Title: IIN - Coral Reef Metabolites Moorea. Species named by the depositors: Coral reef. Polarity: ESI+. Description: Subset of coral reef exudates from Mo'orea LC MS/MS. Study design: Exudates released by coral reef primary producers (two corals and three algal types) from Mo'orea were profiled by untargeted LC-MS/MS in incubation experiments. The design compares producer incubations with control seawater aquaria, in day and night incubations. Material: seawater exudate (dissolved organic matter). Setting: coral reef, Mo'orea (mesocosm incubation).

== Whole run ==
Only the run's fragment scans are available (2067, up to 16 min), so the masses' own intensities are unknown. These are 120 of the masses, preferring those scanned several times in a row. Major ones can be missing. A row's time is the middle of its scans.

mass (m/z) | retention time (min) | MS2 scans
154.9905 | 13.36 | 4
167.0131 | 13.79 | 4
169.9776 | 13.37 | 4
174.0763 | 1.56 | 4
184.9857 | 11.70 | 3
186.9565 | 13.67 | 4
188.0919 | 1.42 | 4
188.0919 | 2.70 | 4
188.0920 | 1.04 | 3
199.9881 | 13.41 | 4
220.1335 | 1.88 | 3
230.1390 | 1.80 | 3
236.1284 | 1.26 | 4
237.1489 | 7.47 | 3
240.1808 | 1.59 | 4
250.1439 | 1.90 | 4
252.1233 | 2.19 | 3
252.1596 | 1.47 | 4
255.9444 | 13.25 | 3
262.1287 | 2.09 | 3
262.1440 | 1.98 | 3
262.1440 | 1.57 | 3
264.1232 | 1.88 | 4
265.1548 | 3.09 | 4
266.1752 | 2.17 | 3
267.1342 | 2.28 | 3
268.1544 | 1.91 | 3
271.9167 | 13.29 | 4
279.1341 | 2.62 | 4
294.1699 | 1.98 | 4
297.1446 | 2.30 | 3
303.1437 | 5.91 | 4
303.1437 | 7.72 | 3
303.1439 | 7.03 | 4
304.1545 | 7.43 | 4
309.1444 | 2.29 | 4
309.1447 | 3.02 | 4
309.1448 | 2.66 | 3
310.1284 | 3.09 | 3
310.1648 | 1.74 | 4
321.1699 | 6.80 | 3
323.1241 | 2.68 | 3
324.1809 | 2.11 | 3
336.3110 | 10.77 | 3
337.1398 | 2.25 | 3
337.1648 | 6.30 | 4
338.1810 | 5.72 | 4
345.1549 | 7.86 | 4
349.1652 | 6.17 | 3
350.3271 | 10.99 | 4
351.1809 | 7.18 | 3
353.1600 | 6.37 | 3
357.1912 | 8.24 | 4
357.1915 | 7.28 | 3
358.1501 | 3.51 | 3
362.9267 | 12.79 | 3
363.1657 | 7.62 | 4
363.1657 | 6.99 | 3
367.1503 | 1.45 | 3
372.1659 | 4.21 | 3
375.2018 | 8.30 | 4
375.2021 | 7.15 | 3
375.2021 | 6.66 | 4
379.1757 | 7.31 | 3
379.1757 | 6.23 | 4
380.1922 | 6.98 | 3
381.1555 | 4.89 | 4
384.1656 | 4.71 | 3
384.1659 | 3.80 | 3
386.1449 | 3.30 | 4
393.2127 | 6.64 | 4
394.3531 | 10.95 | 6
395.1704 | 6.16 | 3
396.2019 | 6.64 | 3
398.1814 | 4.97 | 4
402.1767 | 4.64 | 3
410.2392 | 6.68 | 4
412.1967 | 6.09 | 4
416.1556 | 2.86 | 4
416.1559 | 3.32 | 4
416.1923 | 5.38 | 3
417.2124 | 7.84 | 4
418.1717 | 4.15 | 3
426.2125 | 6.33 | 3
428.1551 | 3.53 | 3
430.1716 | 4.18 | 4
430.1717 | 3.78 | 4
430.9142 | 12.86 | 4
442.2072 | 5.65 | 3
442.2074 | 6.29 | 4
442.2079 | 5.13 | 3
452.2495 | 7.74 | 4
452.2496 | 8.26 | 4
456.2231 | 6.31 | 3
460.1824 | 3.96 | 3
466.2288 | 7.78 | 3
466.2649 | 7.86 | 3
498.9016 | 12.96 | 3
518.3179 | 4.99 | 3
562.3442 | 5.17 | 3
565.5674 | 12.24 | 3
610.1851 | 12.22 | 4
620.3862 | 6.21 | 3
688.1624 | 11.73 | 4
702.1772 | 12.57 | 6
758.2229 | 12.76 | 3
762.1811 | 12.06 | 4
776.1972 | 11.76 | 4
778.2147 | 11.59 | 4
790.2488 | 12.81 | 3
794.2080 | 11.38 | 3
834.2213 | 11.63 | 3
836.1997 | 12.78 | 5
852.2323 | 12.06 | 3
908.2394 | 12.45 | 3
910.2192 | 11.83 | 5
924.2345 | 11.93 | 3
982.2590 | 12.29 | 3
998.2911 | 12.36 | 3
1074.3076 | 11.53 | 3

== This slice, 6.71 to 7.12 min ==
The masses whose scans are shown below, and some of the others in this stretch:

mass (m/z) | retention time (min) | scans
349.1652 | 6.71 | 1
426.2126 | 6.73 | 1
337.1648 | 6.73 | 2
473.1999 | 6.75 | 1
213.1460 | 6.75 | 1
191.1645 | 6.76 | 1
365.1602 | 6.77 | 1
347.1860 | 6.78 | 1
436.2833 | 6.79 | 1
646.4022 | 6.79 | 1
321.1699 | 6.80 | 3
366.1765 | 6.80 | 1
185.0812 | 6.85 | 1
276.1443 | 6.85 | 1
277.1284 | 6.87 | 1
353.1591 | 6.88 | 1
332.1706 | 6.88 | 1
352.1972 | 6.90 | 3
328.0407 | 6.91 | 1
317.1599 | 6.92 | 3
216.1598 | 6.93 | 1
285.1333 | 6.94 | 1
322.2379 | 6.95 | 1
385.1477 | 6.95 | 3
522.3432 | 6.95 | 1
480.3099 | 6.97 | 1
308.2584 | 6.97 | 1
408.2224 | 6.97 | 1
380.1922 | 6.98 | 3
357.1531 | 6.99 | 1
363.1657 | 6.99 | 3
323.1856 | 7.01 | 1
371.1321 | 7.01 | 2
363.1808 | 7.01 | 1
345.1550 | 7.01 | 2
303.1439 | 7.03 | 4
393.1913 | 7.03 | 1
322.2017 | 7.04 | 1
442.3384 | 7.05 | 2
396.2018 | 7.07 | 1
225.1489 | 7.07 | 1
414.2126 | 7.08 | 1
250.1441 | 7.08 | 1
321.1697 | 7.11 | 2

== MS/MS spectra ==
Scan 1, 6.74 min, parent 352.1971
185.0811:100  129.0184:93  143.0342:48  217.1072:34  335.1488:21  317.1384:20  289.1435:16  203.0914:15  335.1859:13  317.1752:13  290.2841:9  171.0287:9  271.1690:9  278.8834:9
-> C15H30NO8+; most likely C15H26O8 as [M+NH4]+. No structure assigned. Confidence 0.93. Likely class: Carboxylic acids and derivatives. This scan alone may not settle the call.
Peak formulas, by exact mass:
217.1072: C10H17O5+
203.0914: C9H15O5+
185.0811: C9H13O4+
171.0287: C7H7O5+
143.0342: C6H7O4+
129.0184: C5H5O4+

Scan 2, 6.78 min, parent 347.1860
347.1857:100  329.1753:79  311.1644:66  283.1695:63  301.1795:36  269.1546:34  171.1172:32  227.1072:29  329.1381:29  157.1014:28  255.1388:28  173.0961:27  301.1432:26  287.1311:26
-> The ion is C20H27O5+. Confidence 1.00.
Peak formulas, by exact mass:
347.1857: C20H27O5+ precursor
329.1753: C20H25O4+ (loss of H2O)
311.1644: C20H23O3+ (loss of 2 H2O)
301.1795: C19H25O3+ (loss of CH2O2)
301.1432: C18H21O4+ (loss of C2H6O)
283.1695: C19H23O2+ (loss of CH2O2 + H2O)
269.1546: C18H21O2+ (loss of C2H6O3)
255.1388: C17H19O2+ (loss of C3H8O3)
227.1072: C15H15O2+
173.0961: C12H13O+
171.1172: C13H15+
157.1014: C12H13+

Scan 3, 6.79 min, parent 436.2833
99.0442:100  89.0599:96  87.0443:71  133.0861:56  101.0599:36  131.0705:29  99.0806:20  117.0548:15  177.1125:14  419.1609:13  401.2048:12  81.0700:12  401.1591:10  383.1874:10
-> Candidate ion formulas, none certain: C21H43NO6P+ 0.58. Top candidate: [M+H]+ of C21H42NO6P. If C21H43NO6P+: fragments: 131.0705 C6H11O3+, 117.0548 C5H9O3+, 101.0599 C5H9O2+, 99.0806 C6H11O+, 99.0442 C5H7O2+, 87.0443 C4H7O2+, 81.0700 C6H9+. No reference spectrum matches.

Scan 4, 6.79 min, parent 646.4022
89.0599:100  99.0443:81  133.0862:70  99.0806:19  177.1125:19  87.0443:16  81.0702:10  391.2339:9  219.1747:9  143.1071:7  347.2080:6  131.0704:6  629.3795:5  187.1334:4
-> C29H60NO14+; most likely C29H56O14 as [M+NH4]+. No structure assigned. Confidence 0.98. Likely class: Carboxylic acids and derivatives.
Peak formulas, by exact mass:
347.2080: C17H31O7+
219.1747: C15H23O+
187.1334: C10H19O3+
177.1125: C8H17O4+
143.1071: C8H15O2+
133.0862: C6H13O3+
131.0704: C6H11O3+
99.0806: C6H11O+
99.0443: C5H7O2+
89.0599: C4H9O2+
87.0443: C4H7O2+
81.0702: C6H9+
Ranked candidates for C29H56O14 [M+NH4]+:
C#CCOCCOCCOCCOCCOCCOCCOCCOCCOCCOCCOCCOCCOCCO (0.21)
other (0.79)

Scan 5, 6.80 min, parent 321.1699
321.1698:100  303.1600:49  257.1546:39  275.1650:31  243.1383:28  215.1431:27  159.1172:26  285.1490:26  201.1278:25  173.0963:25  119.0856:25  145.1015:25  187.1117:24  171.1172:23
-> C18H25O5+; most likely C18H24O5 as [M+H]+. No structure assigned. Confidence 0.89.
Peak formulas, by exact mass:
321.1698: C18H25O5+ precursor
303.1600: C18H23O4+ (loss of H2O)
285.1490: C18H21O3+ (loss of 2 H2O)
275.1650: C17H23O3+ (loss of CH2O2)
257.1546: C17H21O2+ (loss of CH2O2 + H2O)
243.1383: C16H19O2+ (loss of C2H6O3)
215.1431: C15H19O+
201.1278: C14H17O+
187.1117: C13H15O+
173.0963: C12H13O+
171.1172: C13H15+
159.1172: C12H15+
145.1015: C11H13+
119.0856: C9H11+

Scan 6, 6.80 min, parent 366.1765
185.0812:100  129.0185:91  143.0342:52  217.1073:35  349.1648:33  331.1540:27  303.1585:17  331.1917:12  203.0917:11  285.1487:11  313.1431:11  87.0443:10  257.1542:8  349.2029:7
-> Tentative composition C15H28NO9+. This ion alone may not settle the call. Confidence 0.55.
Peak formulas, by exact mass:
217.1073: C10H17O5+
203.0917: C9H15O5+
185.0812: C9H13O4+
143.0342: C6H7O4+
129.0185: C5H5O4+
87.0443: C4H7O2+

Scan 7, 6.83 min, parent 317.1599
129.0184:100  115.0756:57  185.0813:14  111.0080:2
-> Comes out with scan 1, and together they fit one molecule, C15H26O8, as [M+NH4]+ there and [M+H-H2O]+ here. The ion is then C15H25O7+.
Peak formulas, by exact mass:
185.0813: C9H13O4+
129.0184: C5H5O4+
115.0756: C6H11O2+

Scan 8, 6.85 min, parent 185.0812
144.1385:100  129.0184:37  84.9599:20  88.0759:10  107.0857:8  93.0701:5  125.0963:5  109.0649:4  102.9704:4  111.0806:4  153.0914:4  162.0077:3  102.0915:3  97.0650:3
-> Tentative composition C9H13O4+. Possibly formed in the source. Much of the strong signal is not assigned to this ion.

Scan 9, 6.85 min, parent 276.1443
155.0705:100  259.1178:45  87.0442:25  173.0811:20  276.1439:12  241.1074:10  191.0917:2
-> The ion is C12H22NO6+. Confidence 1.00.
Peak formulas, by exact mass:
276.1439: C12H22NO6+ precursor
259.1178: C12H19O6+ (loss of NH3)
241.1074: C12H17O5+ (loss of H2O + NH3)
173.0811: C8H13O4+
155.0705: C8H11O3+
87.0442: C4H7O2+

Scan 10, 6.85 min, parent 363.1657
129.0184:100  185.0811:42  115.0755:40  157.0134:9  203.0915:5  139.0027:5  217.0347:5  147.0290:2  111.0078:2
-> The ion is C16H27O9+. Confidence 1.00. Likely class: Carboxylic acids and derivatives.
Peak formulas, by exact mass:
217.0347: C8H9O7+
203.0915: C9H15O5+
185.0811: C9H13O4+
157.0134: C6H5O5+
129.0184: C5H5O4+
115.0755: C6H11O2+

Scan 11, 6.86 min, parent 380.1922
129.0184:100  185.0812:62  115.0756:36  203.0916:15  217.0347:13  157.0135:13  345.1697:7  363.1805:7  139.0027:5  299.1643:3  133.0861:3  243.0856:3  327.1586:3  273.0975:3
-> C16H30NO9+; most likely C16H26O9 as [M+NH4]+. No structure assigned. Confidence 0.96. Likely class: Carboxylic acids and derivatives.
Peak formulas, by exact mass:
203.0916: C9H15O5+
185.0812: C9H13O4+
157.0135: C6H5O5+
129.0184: C5H5O4+
115.0756: C6H11O2+

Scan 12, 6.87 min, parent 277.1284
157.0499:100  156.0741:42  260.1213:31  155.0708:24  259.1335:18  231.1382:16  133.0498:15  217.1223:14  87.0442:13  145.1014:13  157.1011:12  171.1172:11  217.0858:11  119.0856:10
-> Tentative composition C12H21O7+. This ion alone may not settle the call. Confidence 0.64.
Peak formulas, by exact mass:
157.0499: C7H9O4+
155.0708: C8H11O3+
145.1014: C11H13+
133.0498: C5H9O4+
119.0856: C9H11+
87.0442: C4H7O2+

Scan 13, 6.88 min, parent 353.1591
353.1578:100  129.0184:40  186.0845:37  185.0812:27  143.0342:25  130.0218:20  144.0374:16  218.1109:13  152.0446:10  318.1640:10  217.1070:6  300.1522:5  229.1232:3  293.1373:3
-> The ion is C18H25O7+. This scan alone may not settle the call.

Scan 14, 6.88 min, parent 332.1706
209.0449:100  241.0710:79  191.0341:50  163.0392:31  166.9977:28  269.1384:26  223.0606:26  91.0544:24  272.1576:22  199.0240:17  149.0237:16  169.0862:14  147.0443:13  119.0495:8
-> Small ions: 169.0862 C9H13O3+, 91.0544 C7H7+. Often a marker: 91.0544 (benzyl or tropylium); isomers are possible. No formula scored well. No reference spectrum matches.

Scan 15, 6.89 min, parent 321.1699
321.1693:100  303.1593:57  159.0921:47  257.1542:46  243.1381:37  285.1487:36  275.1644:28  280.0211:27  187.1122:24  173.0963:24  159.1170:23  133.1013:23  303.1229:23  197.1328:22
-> C18H25O5+; most likely C18H24O5 as [M+H]+. No structure assigned. Confidence 0.83.
Peak formulas, by exact mass:
321.1693: C18H25O5+ precursor
303.1593: C18H23O4+ (loss of H2O)
285.1487: C18H21O3+ (loss of 2 H2O)
275.1644: C17H23O3+ (loss of CH2O2)
257.1542: C17H21O2+ (loss of CH2O2 + H2O)
243.1381: C16H19O2+ (loss of C2H6O3)
197.1328: C15H17+
187.1122: C13H15O+
173.0963: C12H13O+
159.1170: C12H15+
133.1013: C10H13+

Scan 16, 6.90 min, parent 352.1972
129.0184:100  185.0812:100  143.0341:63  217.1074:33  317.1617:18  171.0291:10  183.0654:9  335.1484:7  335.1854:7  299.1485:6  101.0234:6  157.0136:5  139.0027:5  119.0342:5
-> C15H30NO8+; most likely C15H26O8 as [M+NH4]+. No structure assigned. Confidence 1.00. Likely class: Carboxylic acids and derivatives.
Peak formulas, by exact mass:
299.1485: C15H23O6+ (loss of 2 H2O + NH3)
217.1074: C10H17O5+
185.0812: C9H13O4+
183.0654: C9H11O4+
171.0291: C7H7O5+
157.0136: C6H5O5+
143.0341: C6H7O4+
129.0184: C5H5O4+
119.0342: C4H7O4+
101.0234: C4H5O3+

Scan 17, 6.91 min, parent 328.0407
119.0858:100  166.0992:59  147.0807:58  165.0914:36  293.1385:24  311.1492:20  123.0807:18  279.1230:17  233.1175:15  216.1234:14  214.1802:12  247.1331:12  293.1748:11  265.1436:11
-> Small ions: 123.0807 C8H11O+, 119.0858 C9H11+. Candidate ion formulas, none certain: C14H15ClNO4S+ 0.19. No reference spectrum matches.

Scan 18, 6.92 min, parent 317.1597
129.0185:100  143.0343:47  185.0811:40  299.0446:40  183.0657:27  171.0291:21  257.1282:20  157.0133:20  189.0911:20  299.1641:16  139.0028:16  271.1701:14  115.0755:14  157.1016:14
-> Elutes with scan 1, and the two masses fit one molecule, C15H26O8, as [M+NH4]+ there and [M+H-H2O]+ here. So this ion is probably C15H25O7+.
Peak formulas, by exact mass:
189.0911: C12H13O2+
185.0811: C9H13O4+
183.0657: C9H11O4+
171.0291: C7H7O5+
157.1016: C12H13+
157.0133: C6H5O5+
143.0343: C6H7O4+
129.0185: C5H5O4+
115.0755: C6H11O2+

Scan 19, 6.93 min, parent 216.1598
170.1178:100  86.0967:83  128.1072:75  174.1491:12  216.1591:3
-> C11H21NO3, seen as [M+H]+; assigned to Ethyl 3-(N-butylacetamido)propionate, CCCCN(CCC(=O)OCC)C(C)=O. Confidence 0.96. Likely class: Carboxylic acids and derivatives.
Peak formulas, by exact mass:
216.1591: C11H22NO3+ precursor
174.1491: C9H20NO2+ (loss of C2H2O)
170.1178: C9H16NO2+ (loss of C2H6O)
128.1072: C7H14NO+ (loss of C4H8O2)
86.0967: C5H12N+
Ranked candidates for C11H21NO3 [M+H]+:
Ethyl 3-(N-butylacetamido)propionate, CCCCN(CCC(=O)OCC)C(C)=O (0.96)
other (0.04)

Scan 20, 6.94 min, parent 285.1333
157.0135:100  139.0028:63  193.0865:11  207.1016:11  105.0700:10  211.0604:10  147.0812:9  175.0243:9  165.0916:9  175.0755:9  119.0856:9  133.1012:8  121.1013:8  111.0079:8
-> The ion is C14H21O6+. Confidence 0.99.
Peak formulas, by exact mass:
211.0604: C10H11O5+ (loss of C4H10O)
207.1016: C12H15O3+ (loss of C2H6O3)
193.0865: C11H13O3+ (loss of C3H8O3)
175.0755: C11H11O2+
175.0243: C6H7O6+
165.0916: C10H13O2+
157.0135: C6H5O5+
147.0812: C10H11O+
133.1012: C10H13+
121.1013: C9H13+
119.0856: C9H11+
111.0079: C5H3O3+
105.0700: C8H9+

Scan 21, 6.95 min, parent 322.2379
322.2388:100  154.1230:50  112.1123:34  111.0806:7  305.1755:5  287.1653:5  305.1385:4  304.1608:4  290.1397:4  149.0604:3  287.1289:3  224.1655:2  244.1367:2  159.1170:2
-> The ion is C19H32NO3+. Confidence 0.97.
Peak formulas, by exact mass:
322.2388: C19H32NO3+ precursor
224.1655: C13H22NO2+ (loss of C6H10O)
159.1170: C12H15+
154.1230: C9H16NO+
149.0604: C9H9O2+
112.1123: C7H14N+
111.0806: C7H11O+

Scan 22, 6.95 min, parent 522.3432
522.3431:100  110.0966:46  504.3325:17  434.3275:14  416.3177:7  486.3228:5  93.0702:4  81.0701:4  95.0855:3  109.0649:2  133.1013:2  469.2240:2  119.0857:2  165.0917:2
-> The ion is C29H48NO7+. Confidence 0.99.
Peak formulas, by exact mass:
522.3431: C29H48NO7+ precursor
504.3325: C29H46NO6+ (loss of H2O)
486.3228: C29H44NO5+ (loss of 2 H2O)
434.3275: C26H44NO4+ (loss of C3H4O3)
416.3177: C26H42NO3+
133.1013: C10H13+
110.0966: C7H12N+
109.0649: C7H9O+
95.0855: C7H11+
93.0702: C7H9+
81.0701: C6H9+

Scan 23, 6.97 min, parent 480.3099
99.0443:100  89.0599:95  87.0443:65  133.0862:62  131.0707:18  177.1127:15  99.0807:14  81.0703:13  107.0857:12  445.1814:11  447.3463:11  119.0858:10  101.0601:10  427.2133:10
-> Small ions: 133.0862 C6H13O3+, 131.0707 C6H11O3+, 119.0858 C9H11+, 107.0857 C8H11+, 101.0601 C5H9O2+, 99.0807 C6H11O+, 99.0443 C5H7O2+, 89.0599 C4H9O2+, 87.0443 C4H7O2+, 81.0703 C6H9+. Often a marker: 133.0862 (polyethylene glycol unit), 89.0599 (polyethylene glycol unit); isomers are possible. Candidate ion formulas, none certain: C23H47NO7P+ 0.27. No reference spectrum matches.

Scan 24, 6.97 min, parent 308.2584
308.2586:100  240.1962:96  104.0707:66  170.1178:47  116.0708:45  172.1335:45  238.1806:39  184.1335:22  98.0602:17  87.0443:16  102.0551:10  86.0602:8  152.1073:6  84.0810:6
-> The ion is C19H34NO2+. Confidence 1.00.
Peak formulas, by exact mass:
308.2586: C19H34NO2+ precursor
240.1962: C14H26NO2+ (loss of C5H8)
238.1806: C14H24NO2+ (loss of C5H10)
184.1335: C10H18NO2+
172.1335: C9H18NO2+
170.1178: C9H16NO2+
152.1073: C9H14NO+
116.0708: C5H10NO2+
104.0707: C4H10NO2+
102.0551: C4H8NO2+
98.0602: C5H8NO+
87.0443: C4H7O2+
86.0602: C4H8NO+
84.0810: C5H10N+

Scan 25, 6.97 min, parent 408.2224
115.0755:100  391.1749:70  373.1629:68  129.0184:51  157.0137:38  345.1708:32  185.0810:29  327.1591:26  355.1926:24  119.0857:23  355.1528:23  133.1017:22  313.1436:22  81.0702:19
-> Small ions: 157.0137 C6H5O5+, 133.1017 C10H13+, 129.0184 C5H5O4+, 119.0857 C9H11+, 115.0755 C6H11O2+, 81.0702 C6H9+. No formula scored well. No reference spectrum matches.

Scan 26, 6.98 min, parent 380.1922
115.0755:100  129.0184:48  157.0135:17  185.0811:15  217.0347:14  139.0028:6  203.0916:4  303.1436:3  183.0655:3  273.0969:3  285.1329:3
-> C16H30NO9+; most likely C16H26O9 as [M+NH4]+. No structure assigned. Confidence 0.99. Likely class: Carboxylic acids and derivatives.
Peak formulas, by exact mass:
185.0811: C9H13O4+
157.0135: C6H5O5+
129.0184: C5H5O4+
115.0755: C6H11O2+

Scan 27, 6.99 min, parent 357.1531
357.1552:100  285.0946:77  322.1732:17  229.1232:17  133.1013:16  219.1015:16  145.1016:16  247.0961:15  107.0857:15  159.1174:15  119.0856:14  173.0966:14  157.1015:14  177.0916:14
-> This mass peaks at the same time as that of scan 1, and together they fit one molecule, C15H26O8, as [M+NH4]+ there and [M+Na]+ here. From this scan alone: Small ions: 159.1174 C12H15+, 157.1015 C12H13+, 145.1016 C11H13+, 133.1013 C10H13+, 119.0856 C9H11+, 107.0857 C8H11+. Candidate ion formulas, none certain: C15H26NaO8+ 0.11. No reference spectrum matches.

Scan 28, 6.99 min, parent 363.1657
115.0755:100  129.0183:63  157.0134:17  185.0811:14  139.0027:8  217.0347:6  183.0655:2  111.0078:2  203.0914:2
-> Comes out with scan 11, and together they fit one molecule, C16H26O9, as [M+NH4]+ there and [M+H]+ here. The ion is then C16H27O9+.
Peak formulas, by exact mass:
217.0347: C8H9O7+
185.0811: C9H13O4+
157.0134: C6H5O5+
129.0183: C5H5O4+
115.0755: C6H11O2+

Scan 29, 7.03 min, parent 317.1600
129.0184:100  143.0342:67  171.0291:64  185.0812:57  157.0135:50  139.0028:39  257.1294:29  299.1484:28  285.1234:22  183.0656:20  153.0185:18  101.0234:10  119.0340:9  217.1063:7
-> This mass peaks at the same time as that of scan 1, and the two masses fit one molecule, C15H26O8, as [M+NH4]+ there and [M+H-H2O]+ here. That would make the ion C15H25O7+.
Peak formulas, by exact mass:
299.1484: C15H23O6+ (loss of H2O)
185.0812: C9H13O4+
183.0656: C9H11O4+
171.0291: C7H7O5+
157.0135: C6H5O5+
153.0185: C7H5O4+
143.0342: C6H7O4+
129.0184: C5H5O4+
119.0340: C4H7O4+
101.0234: C4H5O3+

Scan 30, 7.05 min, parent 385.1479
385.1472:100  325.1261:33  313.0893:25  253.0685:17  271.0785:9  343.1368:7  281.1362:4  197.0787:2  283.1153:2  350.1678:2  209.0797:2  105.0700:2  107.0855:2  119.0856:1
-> Appears at about the same time as scan 11, and the two masses fit one molecule, C16H26O9, as [M+NH4]+ there and [M+Na]+ here. So this ion is probably C16H26NaO9+.
Peak formulas, by exact mass:
385.1472: C16H26NaO9+ precursor
343.1368: C14H24NaO8+ (loss of C2H2O)
325.1261: C14H22NaO7+ (loss of C2H4O2)
313.0893: C12H18NaO8+ (loss of C4H8O)
283.1153: C12H20NaO6+
281.1362: C13H22NaO5+
271.0785: C10H16NaO7+
253.0685: C10H14NaO6+
197.0787: C8H14NaO4+
119.0856: C9H11+
107.0855: C8H11+
105.0700: C8H9+

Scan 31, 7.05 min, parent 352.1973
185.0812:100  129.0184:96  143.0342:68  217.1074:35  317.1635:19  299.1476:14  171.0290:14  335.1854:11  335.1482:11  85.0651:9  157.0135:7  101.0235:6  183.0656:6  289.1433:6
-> C15H30NO8+; most likely C15H26O8 as [M+NH4]+. No structure assigned. Confidence 0.99. Likely class: Carboxylic acids and derivatives.
Peak formulas, by exact mass:
217.1074: C10H17O5+
185.0812: C9H13O4+
183.0656: C9H11O4+
171.0290: C7H7O5+
157.0135: C6H5O5+
143.0342: C6H7O4+
129.0184: C5H5O4+
101.0235: C4H5O3+
85.0651: C5H9O+

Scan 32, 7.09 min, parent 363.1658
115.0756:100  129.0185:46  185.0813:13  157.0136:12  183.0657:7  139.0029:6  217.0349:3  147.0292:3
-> This mass peaks at the same time as that of scan 11, and the two masses fit one molecule, C16H26O9, as [M+NH4]+ there and [M+H]+ here. That would make the ion C16H27O9+.
Peak formulas, by exact mass:
185.0813: C9H13O4+
183.0657: C9H11O4+
157.0136: C6H5O5+
129.0185: C5H5O4+
115.0756: C6H11O2+

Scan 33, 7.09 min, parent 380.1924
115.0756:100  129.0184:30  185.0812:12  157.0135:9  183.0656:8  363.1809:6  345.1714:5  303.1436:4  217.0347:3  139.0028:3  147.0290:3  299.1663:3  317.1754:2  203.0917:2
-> C16H30NO9+; most likely C16H26O9 as [M+NH4]+. No structure assigned. Confidence 0.99. Likely class: Carboxylic acids and derivatives.
Peak formulas, by exact mass:
185.0812: C9H13O4+
183.0656: C9H11O4+
157.0135: C6H5O5+
129.0184: C5H5O4+
115.0756: C6H11O2+

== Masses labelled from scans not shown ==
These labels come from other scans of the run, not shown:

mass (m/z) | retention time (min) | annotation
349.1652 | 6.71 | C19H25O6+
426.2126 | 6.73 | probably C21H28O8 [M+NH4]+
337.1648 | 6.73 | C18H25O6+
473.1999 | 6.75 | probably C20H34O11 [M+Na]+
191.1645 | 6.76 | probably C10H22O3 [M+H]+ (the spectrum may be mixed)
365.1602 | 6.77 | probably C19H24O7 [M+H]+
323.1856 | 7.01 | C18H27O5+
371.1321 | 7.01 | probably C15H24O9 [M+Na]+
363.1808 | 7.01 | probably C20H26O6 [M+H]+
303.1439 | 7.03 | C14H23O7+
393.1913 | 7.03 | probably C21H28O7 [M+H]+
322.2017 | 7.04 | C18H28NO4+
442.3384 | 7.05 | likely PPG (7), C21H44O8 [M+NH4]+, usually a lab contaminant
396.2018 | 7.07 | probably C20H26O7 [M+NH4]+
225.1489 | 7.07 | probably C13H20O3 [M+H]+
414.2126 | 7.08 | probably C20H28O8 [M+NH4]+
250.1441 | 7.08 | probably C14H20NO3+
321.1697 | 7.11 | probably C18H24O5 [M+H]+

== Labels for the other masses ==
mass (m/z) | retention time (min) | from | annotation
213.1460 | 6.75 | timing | probably [M+Na]+ of the molecule that gives 191.1645 (C10H22O3)
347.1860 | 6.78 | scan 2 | C20H27O5+
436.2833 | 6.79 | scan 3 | unlabelled
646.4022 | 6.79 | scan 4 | probably C29H56O14 [M+NH4]+
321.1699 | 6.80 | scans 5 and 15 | probably C18H24O5 [M+H]+
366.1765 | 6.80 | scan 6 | tentatively C15H28NO9+
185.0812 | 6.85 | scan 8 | tentatively C9H13O4+ (the spectrum may be mixed)
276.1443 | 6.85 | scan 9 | C12H22NO6+
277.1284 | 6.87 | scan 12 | tentatively C12H21O7+
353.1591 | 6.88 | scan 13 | probably C18H25O7+
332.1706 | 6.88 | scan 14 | unlabelled
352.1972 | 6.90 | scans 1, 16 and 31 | probably C15H26O8 [M+NH4]+
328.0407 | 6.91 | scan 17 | unlabelled
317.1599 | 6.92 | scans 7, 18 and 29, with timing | probably [M+H-H2O]+ of the molecule that gives 352.1972 (C15H26O8)
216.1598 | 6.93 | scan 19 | Ethyl 3-(N-butylacetamido)propionate, C11H21NO3 [M+H]+
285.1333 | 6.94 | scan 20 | C14H21O6+
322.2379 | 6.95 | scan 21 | C19H32NO3+
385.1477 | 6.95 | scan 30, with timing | probably [M+Na]+ of the molecule that gives 380.1922 (C16H26O9)
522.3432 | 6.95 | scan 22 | C29H48NO7+
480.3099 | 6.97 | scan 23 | unlabelled
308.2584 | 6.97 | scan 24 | C19H34NO2+
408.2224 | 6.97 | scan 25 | unlabelled
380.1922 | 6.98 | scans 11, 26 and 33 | probably C16H26O9 [M+NH4]+
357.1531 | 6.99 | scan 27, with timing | probably [M+Na]+ of the molecule that gives 352.1972 (C15H26O8)
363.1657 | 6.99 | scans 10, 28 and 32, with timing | probably [M+H]+ of the molecule that gives 380.1922 (C16H26O9)
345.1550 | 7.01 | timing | probably [M+H-H2O]+ of the molecule that gives 380.1922 (C16H26O9)

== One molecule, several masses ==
- At 6.76 min, 2 masses probably come from one molecule, C10H22O3: 191.1645 [M+H]+ and 213.1460 [M+Na]+.
- At 6.90 min, 3 masses probably come from one molecule, C15H26O8: 352.1972 [M+NH4]+, 357.1531 [M+Na]+ and 317.1599 [M+H-H2O]+.
- At 6.98 min, 4 masses probably come from one molecule, C16H26O9: 380.1922 [M+NH4]+, 363.1657 [M+H]+, 385.1477 [M+Na]+ and 345.1550 [M+H-H2O]+.